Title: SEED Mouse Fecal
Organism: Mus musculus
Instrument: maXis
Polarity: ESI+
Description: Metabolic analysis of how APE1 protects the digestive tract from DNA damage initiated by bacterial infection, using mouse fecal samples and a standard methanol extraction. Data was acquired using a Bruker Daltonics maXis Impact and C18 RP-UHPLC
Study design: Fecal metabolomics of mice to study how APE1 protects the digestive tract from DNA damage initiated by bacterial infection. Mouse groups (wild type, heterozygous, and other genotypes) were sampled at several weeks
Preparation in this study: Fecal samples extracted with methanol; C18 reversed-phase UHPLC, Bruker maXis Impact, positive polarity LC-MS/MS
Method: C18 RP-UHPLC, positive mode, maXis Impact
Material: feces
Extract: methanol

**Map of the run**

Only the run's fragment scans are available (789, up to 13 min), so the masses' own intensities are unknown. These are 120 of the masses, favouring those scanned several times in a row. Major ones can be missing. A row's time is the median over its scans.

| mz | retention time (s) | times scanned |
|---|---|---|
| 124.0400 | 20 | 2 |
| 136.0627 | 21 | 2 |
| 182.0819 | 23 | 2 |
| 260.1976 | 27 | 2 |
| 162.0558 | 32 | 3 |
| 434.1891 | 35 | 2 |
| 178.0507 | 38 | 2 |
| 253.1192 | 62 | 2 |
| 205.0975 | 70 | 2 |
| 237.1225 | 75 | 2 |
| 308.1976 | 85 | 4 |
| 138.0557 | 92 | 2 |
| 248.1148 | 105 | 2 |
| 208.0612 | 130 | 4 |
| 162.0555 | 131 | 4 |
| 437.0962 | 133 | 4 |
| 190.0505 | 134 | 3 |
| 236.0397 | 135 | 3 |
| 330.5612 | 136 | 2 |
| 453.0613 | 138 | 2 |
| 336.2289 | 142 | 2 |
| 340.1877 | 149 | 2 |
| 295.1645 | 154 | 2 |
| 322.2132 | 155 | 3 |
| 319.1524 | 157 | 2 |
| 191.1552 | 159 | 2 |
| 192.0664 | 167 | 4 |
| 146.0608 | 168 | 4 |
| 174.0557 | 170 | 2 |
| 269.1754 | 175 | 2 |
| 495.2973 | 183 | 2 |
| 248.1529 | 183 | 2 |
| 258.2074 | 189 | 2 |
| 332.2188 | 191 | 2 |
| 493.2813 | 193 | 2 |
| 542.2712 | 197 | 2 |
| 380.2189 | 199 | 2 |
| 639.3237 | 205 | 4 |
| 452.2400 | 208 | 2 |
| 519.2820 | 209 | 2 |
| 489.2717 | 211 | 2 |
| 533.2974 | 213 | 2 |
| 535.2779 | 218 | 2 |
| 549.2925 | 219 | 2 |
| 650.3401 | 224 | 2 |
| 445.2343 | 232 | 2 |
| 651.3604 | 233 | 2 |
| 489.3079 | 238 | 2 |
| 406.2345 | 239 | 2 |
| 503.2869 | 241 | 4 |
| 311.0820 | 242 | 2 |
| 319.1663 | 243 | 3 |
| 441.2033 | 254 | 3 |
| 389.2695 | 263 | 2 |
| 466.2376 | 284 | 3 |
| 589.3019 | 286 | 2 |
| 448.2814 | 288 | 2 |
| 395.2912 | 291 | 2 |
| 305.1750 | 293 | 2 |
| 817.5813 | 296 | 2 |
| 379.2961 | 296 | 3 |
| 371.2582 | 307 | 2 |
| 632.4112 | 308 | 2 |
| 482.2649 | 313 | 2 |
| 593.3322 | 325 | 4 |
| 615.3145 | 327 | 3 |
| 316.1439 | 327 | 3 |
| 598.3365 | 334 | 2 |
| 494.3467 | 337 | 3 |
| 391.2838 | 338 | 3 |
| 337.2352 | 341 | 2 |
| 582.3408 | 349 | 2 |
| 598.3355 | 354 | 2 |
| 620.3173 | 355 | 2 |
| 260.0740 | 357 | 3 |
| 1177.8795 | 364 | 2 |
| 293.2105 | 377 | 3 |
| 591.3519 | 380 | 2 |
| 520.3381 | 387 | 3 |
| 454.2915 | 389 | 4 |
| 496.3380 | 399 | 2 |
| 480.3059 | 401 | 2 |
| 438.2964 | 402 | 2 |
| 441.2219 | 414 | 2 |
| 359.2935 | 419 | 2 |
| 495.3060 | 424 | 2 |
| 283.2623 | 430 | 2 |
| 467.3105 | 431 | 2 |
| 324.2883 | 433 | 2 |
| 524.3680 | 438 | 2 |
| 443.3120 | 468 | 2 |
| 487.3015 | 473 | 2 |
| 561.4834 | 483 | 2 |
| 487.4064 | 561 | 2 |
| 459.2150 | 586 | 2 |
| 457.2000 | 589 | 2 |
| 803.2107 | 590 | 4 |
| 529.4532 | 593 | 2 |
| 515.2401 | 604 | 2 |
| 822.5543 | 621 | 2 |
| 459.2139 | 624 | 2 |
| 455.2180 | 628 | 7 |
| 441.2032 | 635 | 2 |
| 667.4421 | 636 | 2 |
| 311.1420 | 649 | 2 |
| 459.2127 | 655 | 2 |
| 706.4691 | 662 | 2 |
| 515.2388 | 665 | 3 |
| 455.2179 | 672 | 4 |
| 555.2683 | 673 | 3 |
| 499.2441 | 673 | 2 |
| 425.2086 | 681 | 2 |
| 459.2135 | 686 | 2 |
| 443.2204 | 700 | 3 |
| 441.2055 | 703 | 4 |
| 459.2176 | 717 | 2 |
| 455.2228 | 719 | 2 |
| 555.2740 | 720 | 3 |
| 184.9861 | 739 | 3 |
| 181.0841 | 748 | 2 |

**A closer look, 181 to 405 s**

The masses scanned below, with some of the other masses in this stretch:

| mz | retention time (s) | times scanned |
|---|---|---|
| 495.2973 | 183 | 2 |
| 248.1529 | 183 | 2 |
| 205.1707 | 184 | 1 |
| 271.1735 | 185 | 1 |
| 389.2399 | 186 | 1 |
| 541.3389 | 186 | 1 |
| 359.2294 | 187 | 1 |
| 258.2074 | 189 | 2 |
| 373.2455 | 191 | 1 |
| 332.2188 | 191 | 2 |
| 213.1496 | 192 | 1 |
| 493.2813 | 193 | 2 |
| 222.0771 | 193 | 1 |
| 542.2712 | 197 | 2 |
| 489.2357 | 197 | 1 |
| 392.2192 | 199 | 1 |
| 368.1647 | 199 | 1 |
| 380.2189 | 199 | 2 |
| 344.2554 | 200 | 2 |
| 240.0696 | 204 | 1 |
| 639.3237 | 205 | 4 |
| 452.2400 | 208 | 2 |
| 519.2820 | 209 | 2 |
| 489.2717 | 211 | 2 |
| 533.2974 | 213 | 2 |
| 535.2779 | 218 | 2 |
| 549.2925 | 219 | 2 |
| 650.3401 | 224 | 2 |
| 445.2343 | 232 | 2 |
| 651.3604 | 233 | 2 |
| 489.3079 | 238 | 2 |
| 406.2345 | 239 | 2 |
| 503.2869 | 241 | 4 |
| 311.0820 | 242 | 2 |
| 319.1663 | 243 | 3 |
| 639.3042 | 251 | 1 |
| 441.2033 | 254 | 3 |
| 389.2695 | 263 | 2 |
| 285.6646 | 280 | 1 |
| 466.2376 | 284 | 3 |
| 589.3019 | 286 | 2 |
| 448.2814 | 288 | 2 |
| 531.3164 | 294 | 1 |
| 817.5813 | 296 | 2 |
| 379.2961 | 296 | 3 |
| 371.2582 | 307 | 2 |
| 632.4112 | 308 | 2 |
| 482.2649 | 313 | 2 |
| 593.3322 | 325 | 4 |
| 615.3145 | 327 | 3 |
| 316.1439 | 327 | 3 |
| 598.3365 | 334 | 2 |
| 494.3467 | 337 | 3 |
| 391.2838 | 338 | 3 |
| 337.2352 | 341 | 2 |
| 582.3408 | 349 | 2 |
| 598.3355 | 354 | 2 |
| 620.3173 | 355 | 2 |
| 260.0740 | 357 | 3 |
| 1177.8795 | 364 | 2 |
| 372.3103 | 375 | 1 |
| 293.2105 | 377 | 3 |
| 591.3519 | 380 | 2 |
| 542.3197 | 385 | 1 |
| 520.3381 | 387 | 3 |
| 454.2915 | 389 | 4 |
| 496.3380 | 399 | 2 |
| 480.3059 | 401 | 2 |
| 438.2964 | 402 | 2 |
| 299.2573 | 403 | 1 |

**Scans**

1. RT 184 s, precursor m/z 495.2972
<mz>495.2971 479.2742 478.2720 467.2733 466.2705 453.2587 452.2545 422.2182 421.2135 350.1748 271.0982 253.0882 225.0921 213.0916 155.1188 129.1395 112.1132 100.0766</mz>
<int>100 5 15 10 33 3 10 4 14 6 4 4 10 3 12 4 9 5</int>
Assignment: C28H39N4O4+; most likely C28H38N4O4 as [M+H]+. No structure assigned. Estimated probability 0.77. Class: Macrolactams.
Ranked candidates for C28H38N4O4 [M+H]+:
  O=C1CC2NCCCNCCCCN(CCCN1)C(=O)CCc1ccc(O)c(c1)Oc1ccc2cc1 (in silico) 0.17
  not listed 0.83
Peaks:
  495.2971 = C28H39N4O4+ (precursor)
  478.2720 = C28H36N3O4+ (loss of NH3)
  466.2705 = C27H36N3O4+ (loss of CH3N)
  452.2545 = C26H34N3O4+ (loss of C2H5N)
  421.2135 = C25H29N2O4+ (loss of C3H10N2)
  350.1748 = C22H24NO3+
  253.0882 = C16H13O3+
  225.0921 = C15H13O2+
  213.0916 = C14H13O2+
  155.1188 = C8H15N2O+
  129.1395 = C7H17N2+
  112.1132 = C7H14N+
  100.0766 = C5H10NO+

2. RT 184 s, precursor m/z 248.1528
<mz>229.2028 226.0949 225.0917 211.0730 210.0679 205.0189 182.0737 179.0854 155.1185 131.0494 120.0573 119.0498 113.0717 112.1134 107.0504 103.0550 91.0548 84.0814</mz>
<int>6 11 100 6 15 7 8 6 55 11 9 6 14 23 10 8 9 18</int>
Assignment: By mass alone: 112.1134 C7H14N+, 84.0814 C5H10N+. Often a marker: 84.0814 (lysine or pipecolate immonium); isomers are possible. Formula: undetermined. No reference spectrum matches.

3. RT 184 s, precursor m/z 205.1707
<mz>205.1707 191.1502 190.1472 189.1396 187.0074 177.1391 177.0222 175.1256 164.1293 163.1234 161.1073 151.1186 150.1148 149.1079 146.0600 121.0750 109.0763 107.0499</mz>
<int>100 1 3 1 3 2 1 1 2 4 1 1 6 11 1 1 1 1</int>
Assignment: Composition C13H21N2+; not identified further. A better scan would help confirm this. Estimated probability 0.94.
Peaks:
  205.1707 = C13H21N2+ (precursor)
  189.1396 = C12H17N2+ (loss of CH4)
  177.1391 = C11H17N2+ (loss of C2H4)
  163.1234 = C10H15N2+ (loss of C3H6)
  161.1073 = C10H13N2+ (loss of C3H8)
  149.1079 = C9H13N2+ (loss of C4H8)
  121.0750 = C7H9N2+ (loss of C6H12)
  109.0763 = C6H9N2+ (loss of C7H12)

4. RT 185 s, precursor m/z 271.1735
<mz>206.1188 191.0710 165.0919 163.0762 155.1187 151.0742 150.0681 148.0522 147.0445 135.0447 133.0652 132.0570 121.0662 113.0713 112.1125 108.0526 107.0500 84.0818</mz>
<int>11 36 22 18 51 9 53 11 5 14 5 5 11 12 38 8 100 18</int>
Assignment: By mass alone: 112.1125 C7H14N+, 84.0818 C5H10N+. Often a marker: 84.0818 (lysine or pipecolate immonium); isomers are possible. Formula: undetermined. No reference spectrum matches.

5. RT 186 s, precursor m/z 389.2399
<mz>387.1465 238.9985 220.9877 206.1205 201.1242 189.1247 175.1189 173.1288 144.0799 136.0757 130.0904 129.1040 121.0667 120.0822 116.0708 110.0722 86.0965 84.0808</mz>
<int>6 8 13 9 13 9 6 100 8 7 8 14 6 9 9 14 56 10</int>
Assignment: Best ion formula, uncertain: C17H33N4O6+. Estimated probability 0.69.
Peaks:
  206.1205 = C12H16NO2+
  201.1242 = C9H17N2O3+
  189.1247 = C8H17N2O3+
  175.1189 = C6H15N4O2+
  173.1288 = C8H17N2O2+
  144.0799 = C10H10N+
  136.0757 = C8H10NO+
  129.1040 = C6H13N2O+
  121.0667 = C8H9O+
  120.0822 = C8H10N+
  116.0708 = C5H10NO2+
  110.0722 = C5H8N3+
  86.0965 = C5H12N+
  84.0808 = C5H10N+

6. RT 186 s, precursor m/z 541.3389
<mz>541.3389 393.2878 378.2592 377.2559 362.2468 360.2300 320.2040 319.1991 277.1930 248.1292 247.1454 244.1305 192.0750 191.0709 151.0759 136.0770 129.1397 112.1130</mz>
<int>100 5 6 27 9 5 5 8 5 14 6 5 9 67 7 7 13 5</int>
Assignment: C30H45N4O5+; most likely C30H44N4O5 as [M+H]+. No structure assigned. Estimated probability 0.85.
Peaks:
  541.3389 = C30H45N4O5+ (precursor)
  320.2040 = C22H26NO+
  248.1292 = C14H18NO3+
  247.1454 = C14H19N2O2+
  244.1305 = C10H18N3O4+
  191.0709 = C11H11O3+
  151.0759 = C9H11O2+
  136.0770 = C8H10NO+
  129.1397 = C7H17N2+
  112.1130 = C7H14N+

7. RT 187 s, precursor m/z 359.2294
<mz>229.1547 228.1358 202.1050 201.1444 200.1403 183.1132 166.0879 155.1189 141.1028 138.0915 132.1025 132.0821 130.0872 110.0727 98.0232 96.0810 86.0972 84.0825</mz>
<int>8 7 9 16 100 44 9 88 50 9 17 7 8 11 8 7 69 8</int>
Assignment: C16H31N4O5+; most likely C16H30N4O5 as [M+H]+. No structure assigned. Estimated probability 0.96. Class: Polypeptides.
Peaks:
  229.1547 = C11H21N2O3+
  228.1358 = C10H18N3O3+
  200.1403 = C9H18N3O2+
  183.1132 = C9H15N2O2+
  166.0879 = C9H12NO2+
  155.1189 = C8H15N2O+
  141.1028 = C7H13N2O+
  138.0915 = C8H12NO+
  132.1025 = C6H14NO2+
  132.0821 = C9H10N+
  130.0872 = C6H12NO2+
  110.0727 = C5H8N3+
  98.0232 = C4H4NO2+
  96.0810 = C6H10N+
  86.0972 = C5H12N+
  84.0825 = C5H10N+

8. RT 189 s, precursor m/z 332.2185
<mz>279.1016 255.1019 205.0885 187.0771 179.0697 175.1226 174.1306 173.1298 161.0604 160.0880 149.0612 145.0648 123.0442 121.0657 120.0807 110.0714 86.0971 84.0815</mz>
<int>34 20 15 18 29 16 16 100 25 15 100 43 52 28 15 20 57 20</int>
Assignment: C15H30N3O5+; most likely C15H29N3O5 as [M+H]+. No structure assigned. A better scan would help confirm this. Estimated probability 0.88.
Peaks:
  179.0697 = C10H11O3+
  175.1226 = C11H15N2+
  173.1298 = C8H17N2O2+
  161.0604 = C10H9O2+
  160.0880 = C9H10N3+
  149.0612 = C9H9O2+
  145.0648 = C10H9O+
  123.0442 = C7H7O2+
  121.0657 = C8H9O+
  120.0807 = C8H10N+
  110.0714 = C5H8N3+
  86.0971 = C5H12N+
  84.0815 = C5H10N+

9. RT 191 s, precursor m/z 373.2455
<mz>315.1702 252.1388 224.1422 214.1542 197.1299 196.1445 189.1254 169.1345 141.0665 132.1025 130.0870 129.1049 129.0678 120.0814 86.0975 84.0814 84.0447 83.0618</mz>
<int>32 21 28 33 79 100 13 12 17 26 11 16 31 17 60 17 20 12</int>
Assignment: C17H33N4O5+; most likely C17H32N4O5 as [M+H]+. No structure assigned. Estimated probability 0.95.
Ranked candidates for C17H32N4O5 [M+H]+:
  Gln-Ile-Leu, CCC(C)C(NC(=O)C(N)CCC(N)=O)C(=O)NC(CC(C)C)C(=O)O 0.13
  Gln-Leu-Leu, CC(C)CC(NC(=O)C(CC(C)C)NC(=O)C(N)CCC(N)=O)C(=O)O 0.12
  Gln-Leu-Ile, CCC(C)C(NC(=O)C(CC(C)C)NC(=O)C(N)CCC(N)=O)C(=O)O 0.08
  Gln-Ile-Ile, CCC(C)C(NC(=O)C(NC(=O)C(N)CCC(N)=O)C(C)CC)C(=O)O 0.06
  not listed 0.61
Peaks:
  315.1702 = C13H23N4O5+ (loss of C4H10)
  214.1542 = C10H20N3O2+
  197.1299 = C10H17N2O2+
  196.1445 = C10H18N3O+
  189.1254 = C8H17N2O3+
  169.1345 = C9H17N2O+
  141.0665 = C6H9N2O2+
  132.1025 = C6H14NO2+
  130.0870 = C6H12NO2+
  129.0678 = C5H9N2O2+
  120.0814 = C8H10N+
  86.0975 = C5H12N+
  84.0814 = C5H10N+
  84.0447 = C4H6NO+
  83.0618 = C4H7N2+

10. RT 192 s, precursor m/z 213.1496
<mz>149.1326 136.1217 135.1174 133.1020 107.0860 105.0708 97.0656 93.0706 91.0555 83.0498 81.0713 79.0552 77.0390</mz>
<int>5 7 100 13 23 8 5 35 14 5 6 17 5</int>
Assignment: Composition C12H21O3+; not identified further. A better scan would help confirm this. Estimated probability 0.96.
Ranked candidates for C12H20O3 [M+H]+:
  Dihydrojasmonic Acid, CCCCCC1C(=O)CCC1CC(=O)O 0.17
  not listed 0.83
Peaks:
  149.1326 = C11H17+ (loss of CH2O2 + H2O)
  135.1174 = C10H15+ (loss of C2H6O3)
  133.1020 = C10H13+
  107.0860 = C8H11+
  105.0708 = C8H9+
  97.0656 = C6H9O+
  93.0706 = C7H9+
  91.0555 = C7H7+
  83.0498 = C5H7O+
  81.0713 = C6H9+
  79.0552 = C6H7+
  77.0390 = C6H5+

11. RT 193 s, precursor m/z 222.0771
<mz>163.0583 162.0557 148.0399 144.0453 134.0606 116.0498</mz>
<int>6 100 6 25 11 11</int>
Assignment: C11H12NO4+; most likely C11H11NO4 as [M+H]+. No structure assigned. A better scan would help confirm this. Estimated probability 0.87.
Ranked candidates for C11H11NO4 [M+H]+:
  Methyl 5-hydroxyoxindole-3-acetate, COC(=O)CC1C(=O)Nc2ccc(O)cc21 0.09
  3,5-dihydroxy-3-(2-oxopropyl)-1H-indol-2-one, CC(=O)CC1(O)C(=O)Nc2ccc(O)cc21 0.04
  not listed 0.87
Peaks:
  162.0557 = C9H8NO2+ (loss of C2H4O2)
  148.0399 = C8H6NO2+ (loss of C3H6O2)
  144.0453 = C9H6NO+ (loss of C2H6O3)
  134.0606 = C8H8NO+ (loss of C3H4O3)
  116.0498 = C8H6N+

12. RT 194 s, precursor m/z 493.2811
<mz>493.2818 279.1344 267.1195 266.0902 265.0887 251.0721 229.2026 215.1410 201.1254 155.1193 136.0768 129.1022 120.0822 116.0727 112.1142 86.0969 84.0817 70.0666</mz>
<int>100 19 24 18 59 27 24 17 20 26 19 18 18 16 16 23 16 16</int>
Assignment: Tentatively O=C1C2c3cc(ccc3OC2c2ccc(O)cc2)C2CC(O)=NCCCN1CCCCNCCCN2 or a related isomer (C28H36N4O4, [M+H]+). A better scan would help confirm this. Estimated probability 0.51.
Ranked candidates for C28H36N4O4 [M+H]+:
  O=C1C2c3cc(ccc3OC2c2ccc(O)cc2)C2CC(O)=NCCCN1CCCCNCCCN2 0.28
  O=C1CC2NCCCNCCCCN(CCCN1)C(=O)C=Cc1ccc(O)c(c1)Oc1ccc2cc1 0.10
  O=C1CC2NCCCNCCCCN(CCCN1)C(=O)C1c3c(cccc32)OC1c1ccc(O)cc1 0.09
  O=C1CC2NCCCCNCCCN(CCCN1)C(=O)C1c3cc2ccc3OC1c1ccc(O)cc1 0.05
  not listed 0.48
Peaks:
  493.2818 = C28H37N4O4+ (precursor)
  279.1344 = C14H19N2O4+
  267.1195 = C21H15+
  265.0887 = C17H13O3+
  251.0721 = C16H11O3+
  229.2026 = C11H25N4O+
  215.1410 = C10H19N2O3+
  201.1254 = C9H17N2O3+
  155.1193 = C8H15N2O+
  136.0768 = C8H10NO+
  129.1022 = C6H13N2O+
  120.0822 = C8H10N+
  116.0727 = C5H10NO2+
  112.1142 = C7H14N+
  86.0969 = C5H12N+
  84.0817 = C5H10N+
  70.0666 = C4H8N+

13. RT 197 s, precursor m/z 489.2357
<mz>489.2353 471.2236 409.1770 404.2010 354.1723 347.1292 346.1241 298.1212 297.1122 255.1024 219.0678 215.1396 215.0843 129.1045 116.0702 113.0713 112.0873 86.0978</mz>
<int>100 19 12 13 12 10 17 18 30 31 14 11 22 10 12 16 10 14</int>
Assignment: Losses from the precursor: H2O to 471.2236. By mass alone: 129.1045 C6H13N2O+, 116.0702 C5H10NO2+, 86.0978 C5H12N+. Often a marker: 86.0978 (leucine or isoleucine immonium); isomers are possible. Tentative formulas, best first: C29H33N2O5+ 0.18. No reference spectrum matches.

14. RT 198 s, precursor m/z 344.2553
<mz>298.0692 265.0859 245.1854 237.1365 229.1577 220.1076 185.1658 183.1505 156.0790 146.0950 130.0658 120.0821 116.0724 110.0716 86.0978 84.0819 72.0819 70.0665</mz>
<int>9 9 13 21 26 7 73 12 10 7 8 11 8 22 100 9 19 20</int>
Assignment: C17H34N3O4+; most likely C17H33N3O4 as [M+H]+. No structure assigned. A better scan would help confirm this. Estimated probability 0.92.
Ranked candidates for C17H33N3O4 [M+H]+:
  Val-Ile-Leu, CCC(C)C(NC(=O)C(N)C(C)C)C(=O)NC(CC(C)C)C(=O)O 0.05
  Leu-Val-Leu, CC(C)CC(N)C(=O)NC(C(=O)NC(CC(C)C)C(=O)O)C(C)C 0.04
  Leu-Val-Ile, CCC(C)C(NC(=O)C(NC(=O)C(N)CC(C)C)C(C)C)C(=O)O 0.03
  not listed 0.88
Peaks:
  245.1854 = C12H25N2O3+ (loss of C5H9NO)
  185.1658 = C10H21N2O+
  183.1505 = C10H19N2O+
  146.0950 = C10H12N+
  130.0658 = C9H8N+
  120.0821 = C8H10N+
  116.0724 = C5H10NO2+
  110.0716 = C5H8N3+
  86.0978 = C5H12N+
  84.0819 = C5H10N+
  72.0819 = C4H10N+
  70.0665 = C4H8N+

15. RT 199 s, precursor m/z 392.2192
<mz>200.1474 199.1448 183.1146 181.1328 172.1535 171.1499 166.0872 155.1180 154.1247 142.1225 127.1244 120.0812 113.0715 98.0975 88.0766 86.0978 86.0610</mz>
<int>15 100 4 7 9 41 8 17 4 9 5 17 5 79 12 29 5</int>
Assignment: Best ion formula, uncertain: C20H30N3O5+. Estimated probability 0.62.
Peaks:
  199.1448 = C10H19N2O2+
  183.1146 = C9H15N2O2+
  181.1328 = C10H17N2O+
  171.1499 = C9H19N2O+
  166.0872 = C9H12NO2+
  155.1180 = C8H15N2O+
  154.1247 = C9H16NO+
  142.1225 = C8H16NO+
  127.1244 = C7H15N2+
  120.0812 = C8H10N+
  113.0715 = C5H9N2O+
  98.0975 = C6H12N+
  88.0766 = C4H10NO+
  86.0978 = C5H12N+
  86.0610 = C4H8NO+

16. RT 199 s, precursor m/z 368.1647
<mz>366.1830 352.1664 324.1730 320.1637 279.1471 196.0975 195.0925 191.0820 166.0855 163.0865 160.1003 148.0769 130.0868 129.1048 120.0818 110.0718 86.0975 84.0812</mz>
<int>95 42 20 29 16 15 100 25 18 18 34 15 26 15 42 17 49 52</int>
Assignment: Losses from the precursor: CH4S to 320.1637. By mass alone: 86.0975 C5H12N+, 84.0812 C5H10N+. Often a marker: 86.0975 (leucine or isoleucine immonium), 84.0812 (lysine or pipecolate immonium); isomers are possible. Formula: undetermined. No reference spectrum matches.

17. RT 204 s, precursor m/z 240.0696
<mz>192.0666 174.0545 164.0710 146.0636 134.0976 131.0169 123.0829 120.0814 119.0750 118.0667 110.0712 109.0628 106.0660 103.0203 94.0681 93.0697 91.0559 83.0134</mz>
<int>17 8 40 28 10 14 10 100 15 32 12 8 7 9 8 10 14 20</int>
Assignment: Losses from the precursor: CH4S to 192.0666. Tentative formulas, best first: C11H14NO3S+ 0.39. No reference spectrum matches.

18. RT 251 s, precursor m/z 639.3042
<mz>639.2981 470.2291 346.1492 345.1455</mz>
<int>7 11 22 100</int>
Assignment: C33H43N4O9+; most likely C33H42N4O9 as [M+H]+. No structure assigned. Estimated probability 0.76.

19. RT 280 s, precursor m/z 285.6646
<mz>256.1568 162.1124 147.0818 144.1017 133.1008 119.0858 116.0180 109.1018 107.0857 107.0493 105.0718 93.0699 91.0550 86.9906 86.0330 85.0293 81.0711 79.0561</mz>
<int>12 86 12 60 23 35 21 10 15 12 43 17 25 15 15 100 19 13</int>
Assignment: By mass alone: 85.0293 C4H5O2+, 81.0711 C6H9+, 79.0561 C6H7+. Formula: undetermined. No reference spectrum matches.

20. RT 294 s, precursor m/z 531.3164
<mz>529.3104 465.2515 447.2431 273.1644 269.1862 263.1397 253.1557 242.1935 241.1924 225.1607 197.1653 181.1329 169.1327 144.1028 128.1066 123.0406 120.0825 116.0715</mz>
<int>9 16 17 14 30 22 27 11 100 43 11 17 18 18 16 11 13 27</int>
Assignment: C28H43N4O6+; most likely C28H42N4O6 as [M+H]+. No structure assigned. Estimated probability 0.89.
Peaks:
  465.2515 = C26H33N4O4+
  447.2431 = C26H31N4O3+
  273.1644 = C21H21+
  269.1862 = C14H25N2O3+
  263.1397 = C14H19N2O3+
  253.1557 = C13H21N2O3+
  241.1924 = C13H25N2O2+
  225.1607 = C12H21N2O2+
  197.1653 = C11H21N2O+
  181.1329 = C10H17N2O+
  169.1327 = C9H17N2O+
  144.1028 = C7H14NO2+
  128.1066 = C7H14NO+
  123.0406 = C2H7N2O4+
  120.0825 = C8H10N+
  116.0715 = C5H10NO2+

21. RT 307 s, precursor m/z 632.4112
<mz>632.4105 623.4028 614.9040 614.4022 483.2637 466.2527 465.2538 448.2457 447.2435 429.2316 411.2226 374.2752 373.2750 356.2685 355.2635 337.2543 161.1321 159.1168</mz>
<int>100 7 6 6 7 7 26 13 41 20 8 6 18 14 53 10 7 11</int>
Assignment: Losses from the precursor: H2O to 614.4022. Tentative formulas, best first: C36H58NO8+ 0.60; C31H58N3O10+ 0.17. The first would be C36H57NO8 as [M+H]+. If C36H58NO8+: peaks explained: 614.4022 C36H56NO7+, 465.2538 C25H37O8+, 447.2435 C25H35O7+, 429.2316 C25H33O6+, 373.2750 C24H37O3+, 355.2635 C24H35O2+, 337.2543 C24H33O+, 161.1321 C12H17+, 159.1168 C12H15+. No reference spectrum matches.

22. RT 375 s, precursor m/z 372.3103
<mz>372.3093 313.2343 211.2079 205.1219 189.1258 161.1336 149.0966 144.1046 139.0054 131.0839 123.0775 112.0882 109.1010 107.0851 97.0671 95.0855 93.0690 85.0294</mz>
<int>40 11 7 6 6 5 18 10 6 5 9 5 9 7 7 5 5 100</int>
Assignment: Composition C21H42NO4+; not identified further. Estimated probability 0.95. Class: Fatty Acyls.
Peaks:
  372.3093 = C21H42NO4+ (precursor)
  211.2079 = C14H27O+
  189.1258 = C13H17O+
  161.1336 = C12H17+
  149.0966 = C10H13O+
  109.1010 = C8H13+
  107.0851 = C8H11+
  95.0855 = C7H11+
  93.0690 = C7H9+
  85.0294 = C4H5O2+

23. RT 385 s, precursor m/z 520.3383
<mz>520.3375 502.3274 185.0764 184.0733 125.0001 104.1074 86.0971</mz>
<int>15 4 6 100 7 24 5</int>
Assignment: Fragments are those of a lysophosphatidylcholine. Mass fits LPC 18:2, C26H50NO7P, as [M+H]+. Double-bond position and branching are not determined.
Peaks:
  520.3375 = C26H51NO7P+ (precursor)
  502.3274 = C26H49NO6P+ (loss of H2O)
  184.0733 = C5H15NO4P+
  125.0001 = C2H6O4P+
  104.1074 = C5H14NO+
  86.0971 = C5H12N+

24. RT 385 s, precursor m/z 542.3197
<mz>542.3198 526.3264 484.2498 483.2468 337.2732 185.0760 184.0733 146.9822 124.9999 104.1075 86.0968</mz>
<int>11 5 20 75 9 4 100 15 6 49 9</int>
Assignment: Appears at about the same time as scan 23, and together they fit one molecule, C26H50NO7P, as [M+H]+ there and [M+Na]+ here. So this ion is probably C26H50NNaO7P+.
Peaks:
  542.3198 = C26H50NNaO7P+ (precursor)
  483.2468 = C23H41NaO7P+ (loss of C3H9N)
  146.9822 = C2H5NaO4P+
  104.1075 = C5H14NO+
  86.0968 = C5H12N+

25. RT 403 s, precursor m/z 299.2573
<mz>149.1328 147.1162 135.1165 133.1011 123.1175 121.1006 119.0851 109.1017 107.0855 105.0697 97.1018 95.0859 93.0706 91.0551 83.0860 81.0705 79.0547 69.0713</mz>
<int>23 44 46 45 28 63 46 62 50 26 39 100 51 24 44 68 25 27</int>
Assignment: Tentatively the lipid FA 18:1;O (C18H34O3, [M+H]+). Estimated probability 0.51.
Peaks:
  149.1328 = C11H17+
  147.1162 = C11H15+
  135.1165 = C10H15+
  133.1011 = C10H13+
  123.1175 = C9H15+
  121.1006 = C9H13+
  119.0851 = C9H11+
  109.1017 = C8H13+
  107.0855 = C8H11+
  105.0697 = C8H9+
  97.1018 = C7H13+
  95.0859 = C7H11+
  93.0706 = C7H9+
  91.0551 = C7H7+
  83.0860 = C6H11+
  81.0705 = C6H9+
  79.0547 = C6H7+
  69.0713 = C5H9+

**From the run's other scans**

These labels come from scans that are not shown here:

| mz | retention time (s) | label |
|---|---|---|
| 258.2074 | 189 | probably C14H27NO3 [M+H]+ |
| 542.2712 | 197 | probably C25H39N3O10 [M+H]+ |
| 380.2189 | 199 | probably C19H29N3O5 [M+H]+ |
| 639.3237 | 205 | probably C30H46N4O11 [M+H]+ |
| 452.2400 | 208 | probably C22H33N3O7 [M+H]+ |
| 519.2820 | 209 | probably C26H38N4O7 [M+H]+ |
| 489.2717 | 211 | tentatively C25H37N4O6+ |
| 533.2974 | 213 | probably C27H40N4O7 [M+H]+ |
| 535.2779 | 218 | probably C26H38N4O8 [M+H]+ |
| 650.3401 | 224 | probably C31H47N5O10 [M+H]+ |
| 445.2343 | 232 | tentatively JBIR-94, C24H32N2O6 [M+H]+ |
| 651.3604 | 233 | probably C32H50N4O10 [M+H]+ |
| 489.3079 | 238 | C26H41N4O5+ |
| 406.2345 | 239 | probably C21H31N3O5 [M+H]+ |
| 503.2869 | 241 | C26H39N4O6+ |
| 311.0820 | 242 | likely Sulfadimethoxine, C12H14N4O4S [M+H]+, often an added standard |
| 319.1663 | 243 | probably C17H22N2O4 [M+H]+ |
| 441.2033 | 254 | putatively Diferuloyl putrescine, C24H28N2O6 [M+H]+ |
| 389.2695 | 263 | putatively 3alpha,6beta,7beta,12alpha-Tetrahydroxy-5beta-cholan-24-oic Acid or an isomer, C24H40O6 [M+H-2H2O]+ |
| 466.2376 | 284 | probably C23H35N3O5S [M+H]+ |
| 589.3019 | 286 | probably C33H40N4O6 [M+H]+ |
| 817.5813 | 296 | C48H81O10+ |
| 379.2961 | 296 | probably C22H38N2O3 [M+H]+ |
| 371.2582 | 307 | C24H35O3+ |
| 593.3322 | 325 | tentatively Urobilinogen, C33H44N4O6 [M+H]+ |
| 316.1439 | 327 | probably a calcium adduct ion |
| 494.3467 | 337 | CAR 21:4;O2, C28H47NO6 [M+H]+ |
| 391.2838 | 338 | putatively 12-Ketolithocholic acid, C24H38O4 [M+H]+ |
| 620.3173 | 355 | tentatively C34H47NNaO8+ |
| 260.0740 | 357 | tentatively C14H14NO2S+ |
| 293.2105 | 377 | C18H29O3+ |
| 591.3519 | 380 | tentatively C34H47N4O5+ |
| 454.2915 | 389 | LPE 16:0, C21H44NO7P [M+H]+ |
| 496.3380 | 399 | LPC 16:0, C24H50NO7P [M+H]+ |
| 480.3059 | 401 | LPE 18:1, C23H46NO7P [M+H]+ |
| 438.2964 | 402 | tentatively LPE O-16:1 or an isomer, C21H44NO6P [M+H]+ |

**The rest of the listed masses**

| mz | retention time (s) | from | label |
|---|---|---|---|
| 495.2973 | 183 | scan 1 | probably C28H38N4O4 [M+H]+ |
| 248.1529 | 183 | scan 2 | unknown |
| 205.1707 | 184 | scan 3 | probably C13H21N2+ |
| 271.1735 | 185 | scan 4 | unknown |
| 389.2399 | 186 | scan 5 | tentatively C17H33N4O6+ |
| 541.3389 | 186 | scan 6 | probably C30H44N4O5 [M+H]+ |
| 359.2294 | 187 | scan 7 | probably C16H30N4O5 [M+H]+ |
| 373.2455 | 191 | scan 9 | probably C17H32N4O5 [M+H]+ |
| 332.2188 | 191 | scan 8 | probably C15H29N3O5 [M+H]+ |
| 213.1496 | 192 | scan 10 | probably C12H21O3+ |
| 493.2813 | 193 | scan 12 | tentatively O=C1C2c3cc(ccc3OC2c2ccc(O)cc2)C2CC(O)=NCCCN1CCCCNCCCN2 or an isomer, C28H36N4O4 [M+H]+ |
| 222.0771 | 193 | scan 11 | probably C11H11NO4 [M+H]+ |
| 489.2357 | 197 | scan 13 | unknown |
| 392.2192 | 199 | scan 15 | tentatively C20H30N3O5+ |
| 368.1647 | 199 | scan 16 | unknown |
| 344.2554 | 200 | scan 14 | probably C17H33N3O4 [M+H]+ |
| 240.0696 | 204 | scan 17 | unknown |
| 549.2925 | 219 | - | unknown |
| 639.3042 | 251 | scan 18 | probably C33H42N4O9 [M+H]+ |
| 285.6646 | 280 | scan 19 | unknown |
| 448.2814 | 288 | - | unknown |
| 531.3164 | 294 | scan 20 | probably C28H42N4O6 [M+H]+ |
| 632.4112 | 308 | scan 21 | unknown |
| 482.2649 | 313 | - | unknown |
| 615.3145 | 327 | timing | probably [M+Na]+ of the molecule that gives 593.3322 (tentatively Urobilinogen) |
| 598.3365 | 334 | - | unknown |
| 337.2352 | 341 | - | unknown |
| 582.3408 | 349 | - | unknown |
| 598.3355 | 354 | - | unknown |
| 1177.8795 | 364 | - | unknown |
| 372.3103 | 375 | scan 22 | C21H42NO4+ |
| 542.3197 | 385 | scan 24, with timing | probably [M+Na]+ of the molecule that gives 520.3381 (LPC 18:2) |
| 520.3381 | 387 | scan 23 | LPC 18:2, C26H50NO7P [M+H]+ |
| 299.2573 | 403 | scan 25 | tentatively FA 18:1;O, C18H34O3 [M+H]+ |

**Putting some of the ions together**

- At 325 s, 2 masses probably come from one molecule, tentatively Urobilinogen (C33H44N4O6): 593.3322 [M+H]+ and 615.3145 [M+Na]+.
- At 387 s, 2 masses probably come from one molecule, LPC 18:2 (C26H50NO7P): 520.3381 [M+H]+ and 542.3197 [M+Na]+.